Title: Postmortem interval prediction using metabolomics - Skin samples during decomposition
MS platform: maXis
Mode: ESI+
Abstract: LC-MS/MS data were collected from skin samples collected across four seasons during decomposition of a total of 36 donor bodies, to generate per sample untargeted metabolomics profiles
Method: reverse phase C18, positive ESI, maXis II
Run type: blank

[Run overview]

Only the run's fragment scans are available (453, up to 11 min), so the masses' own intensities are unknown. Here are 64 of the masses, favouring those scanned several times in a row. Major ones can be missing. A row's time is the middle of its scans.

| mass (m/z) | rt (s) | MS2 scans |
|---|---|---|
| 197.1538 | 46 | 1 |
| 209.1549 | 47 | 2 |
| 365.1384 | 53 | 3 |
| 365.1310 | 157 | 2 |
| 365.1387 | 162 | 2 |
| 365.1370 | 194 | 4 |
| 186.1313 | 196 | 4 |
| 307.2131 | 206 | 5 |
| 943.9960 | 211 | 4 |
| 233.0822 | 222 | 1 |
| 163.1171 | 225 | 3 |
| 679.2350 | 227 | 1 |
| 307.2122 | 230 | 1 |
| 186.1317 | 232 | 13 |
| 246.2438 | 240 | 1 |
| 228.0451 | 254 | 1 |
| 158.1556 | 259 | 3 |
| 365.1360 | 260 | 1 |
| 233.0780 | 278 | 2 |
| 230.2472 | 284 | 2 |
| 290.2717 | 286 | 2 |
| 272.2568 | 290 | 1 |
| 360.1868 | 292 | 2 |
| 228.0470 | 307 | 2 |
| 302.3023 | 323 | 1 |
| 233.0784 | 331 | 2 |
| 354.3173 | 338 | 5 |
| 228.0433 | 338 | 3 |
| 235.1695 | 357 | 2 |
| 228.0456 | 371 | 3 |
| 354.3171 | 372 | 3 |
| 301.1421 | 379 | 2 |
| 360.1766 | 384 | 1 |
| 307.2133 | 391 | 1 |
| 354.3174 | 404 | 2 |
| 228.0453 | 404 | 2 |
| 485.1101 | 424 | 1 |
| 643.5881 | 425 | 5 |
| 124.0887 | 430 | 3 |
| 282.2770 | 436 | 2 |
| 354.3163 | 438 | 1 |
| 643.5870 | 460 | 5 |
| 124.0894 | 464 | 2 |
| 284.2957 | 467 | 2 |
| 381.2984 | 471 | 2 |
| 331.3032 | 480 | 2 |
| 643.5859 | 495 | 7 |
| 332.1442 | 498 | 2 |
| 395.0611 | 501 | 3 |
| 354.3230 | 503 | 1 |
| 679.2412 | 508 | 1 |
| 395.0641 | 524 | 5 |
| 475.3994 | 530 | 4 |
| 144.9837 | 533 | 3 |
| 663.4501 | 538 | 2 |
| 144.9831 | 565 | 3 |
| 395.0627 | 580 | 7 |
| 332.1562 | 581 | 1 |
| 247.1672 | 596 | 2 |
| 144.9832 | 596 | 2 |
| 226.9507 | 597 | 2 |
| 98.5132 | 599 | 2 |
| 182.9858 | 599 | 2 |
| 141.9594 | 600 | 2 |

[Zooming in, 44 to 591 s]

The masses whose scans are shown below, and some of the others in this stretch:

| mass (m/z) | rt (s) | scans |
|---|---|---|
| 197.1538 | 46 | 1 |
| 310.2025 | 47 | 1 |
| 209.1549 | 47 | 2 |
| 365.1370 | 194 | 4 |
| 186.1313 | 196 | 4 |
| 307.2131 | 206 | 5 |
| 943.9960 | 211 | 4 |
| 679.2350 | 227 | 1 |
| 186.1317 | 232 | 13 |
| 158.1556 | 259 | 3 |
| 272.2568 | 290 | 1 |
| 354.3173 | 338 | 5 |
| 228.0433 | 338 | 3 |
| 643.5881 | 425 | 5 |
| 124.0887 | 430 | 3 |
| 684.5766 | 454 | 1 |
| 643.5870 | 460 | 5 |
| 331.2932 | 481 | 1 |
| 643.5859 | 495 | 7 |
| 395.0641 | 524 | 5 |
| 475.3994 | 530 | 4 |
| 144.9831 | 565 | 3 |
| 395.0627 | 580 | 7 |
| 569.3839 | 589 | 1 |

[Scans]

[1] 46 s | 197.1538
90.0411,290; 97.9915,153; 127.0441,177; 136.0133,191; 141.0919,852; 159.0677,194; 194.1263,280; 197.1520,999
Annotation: The ion is C12H21O2+. This scan alone may not settle the call.

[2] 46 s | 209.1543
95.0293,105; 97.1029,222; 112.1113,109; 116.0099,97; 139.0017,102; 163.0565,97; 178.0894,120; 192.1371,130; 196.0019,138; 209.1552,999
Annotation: By mass alone: 97.1029 C7H13+. No confident formula. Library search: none.

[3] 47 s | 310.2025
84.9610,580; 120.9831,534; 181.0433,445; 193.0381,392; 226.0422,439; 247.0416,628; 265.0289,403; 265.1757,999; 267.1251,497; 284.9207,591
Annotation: Ion formula probably C17H28NO4+. This scan alone may not settle the call. Much of the strong signal is not assigned to this ion.

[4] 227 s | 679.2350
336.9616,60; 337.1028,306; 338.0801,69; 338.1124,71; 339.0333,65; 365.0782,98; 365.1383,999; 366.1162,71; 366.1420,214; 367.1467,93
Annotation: Ion formula probably C35H35N8O5S+. This scan alone may not settle the call. (p = 0.54).
Ranked candidates for C35H34N8O5S [M+H]+: 13% [C-]#[N+]C(=Cc1cc2c(s1)-c1ccc(N(C)CCOC(=O)NCc3ccc(COc4nc(N)nc5nc[nH]c45)cc3)cc1C2(C)C)C(=O)OC; 7% COC(=O)C(C#N)=Cc1cc2c(s1)-c1ccc(N(C)CCOC(=O)NCc3ccc(COc4nc(N)nc5nc[nH]c45)cc3)cc1C2(C)C; 80% other

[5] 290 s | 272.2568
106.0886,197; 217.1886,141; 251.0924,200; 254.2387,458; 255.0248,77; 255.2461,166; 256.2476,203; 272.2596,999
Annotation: The ion is C16H34NO2+. This scan alone may not settle the call. Much of the strong signal is not assigned to this ion.

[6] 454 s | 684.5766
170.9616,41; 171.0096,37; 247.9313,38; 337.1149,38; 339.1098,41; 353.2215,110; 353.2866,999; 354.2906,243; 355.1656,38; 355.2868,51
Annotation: Candidate ion formulas, none certain: C40H78NO7+ 0.58. The first would be C40H77NO7 as [M+H]+. Assuming C40H78NO7+: assigned ions: 355.2868 C21H39O4+, 353.2866 C25H37O+. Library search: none.

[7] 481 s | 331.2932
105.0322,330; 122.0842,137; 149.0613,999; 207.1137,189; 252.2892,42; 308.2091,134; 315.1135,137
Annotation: Ion formula probably C21H40NaO+. Another ion of the same compound would help confirm this. Much of the strong signal is not assigned to this ion.

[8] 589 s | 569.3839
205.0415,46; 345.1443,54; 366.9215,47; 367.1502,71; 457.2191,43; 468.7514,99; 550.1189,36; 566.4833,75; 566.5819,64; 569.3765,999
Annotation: Ion formula probably C33H54NaO6+. Another ion of the same compound would help confirm this.

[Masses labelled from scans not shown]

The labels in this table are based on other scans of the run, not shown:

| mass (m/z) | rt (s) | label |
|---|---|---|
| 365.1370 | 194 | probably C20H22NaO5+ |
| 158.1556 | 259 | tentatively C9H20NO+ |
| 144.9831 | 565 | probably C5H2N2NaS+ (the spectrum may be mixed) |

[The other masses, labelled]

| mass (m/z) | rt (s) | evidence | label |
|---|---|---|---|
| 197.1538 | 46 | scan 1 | probably C12H21O2+ |
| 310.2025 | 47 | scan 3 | tentatively C17H28NO4+ (the spectrum may be mixed) |
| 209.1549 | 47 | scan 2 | unassigned |
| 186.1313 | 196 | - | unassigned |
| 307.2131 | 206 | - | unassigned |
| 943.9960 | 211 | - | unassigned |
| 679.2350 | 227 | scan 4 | tentatively C35H35N8O5S+ |
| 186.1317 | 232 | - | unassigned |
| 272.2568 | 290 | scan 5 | probably C16H34NO2+ (the spectrum may be mixed) |
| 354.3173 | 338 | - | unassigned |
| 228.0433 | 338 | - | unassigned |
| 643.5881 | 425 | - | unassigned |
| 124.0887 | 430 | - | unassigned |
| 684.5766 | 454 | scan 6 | unassigned |
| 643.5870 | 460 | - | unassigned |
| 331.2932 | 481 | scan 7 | tentatively C21H40NaO+ (the spectrum may be mixed) |
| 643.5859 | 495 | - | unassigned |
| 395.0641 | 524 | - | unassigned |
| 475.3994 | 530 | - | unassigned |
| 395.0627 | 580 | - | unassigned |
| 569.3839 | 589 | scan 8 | tentatively C33H54NaO6+ |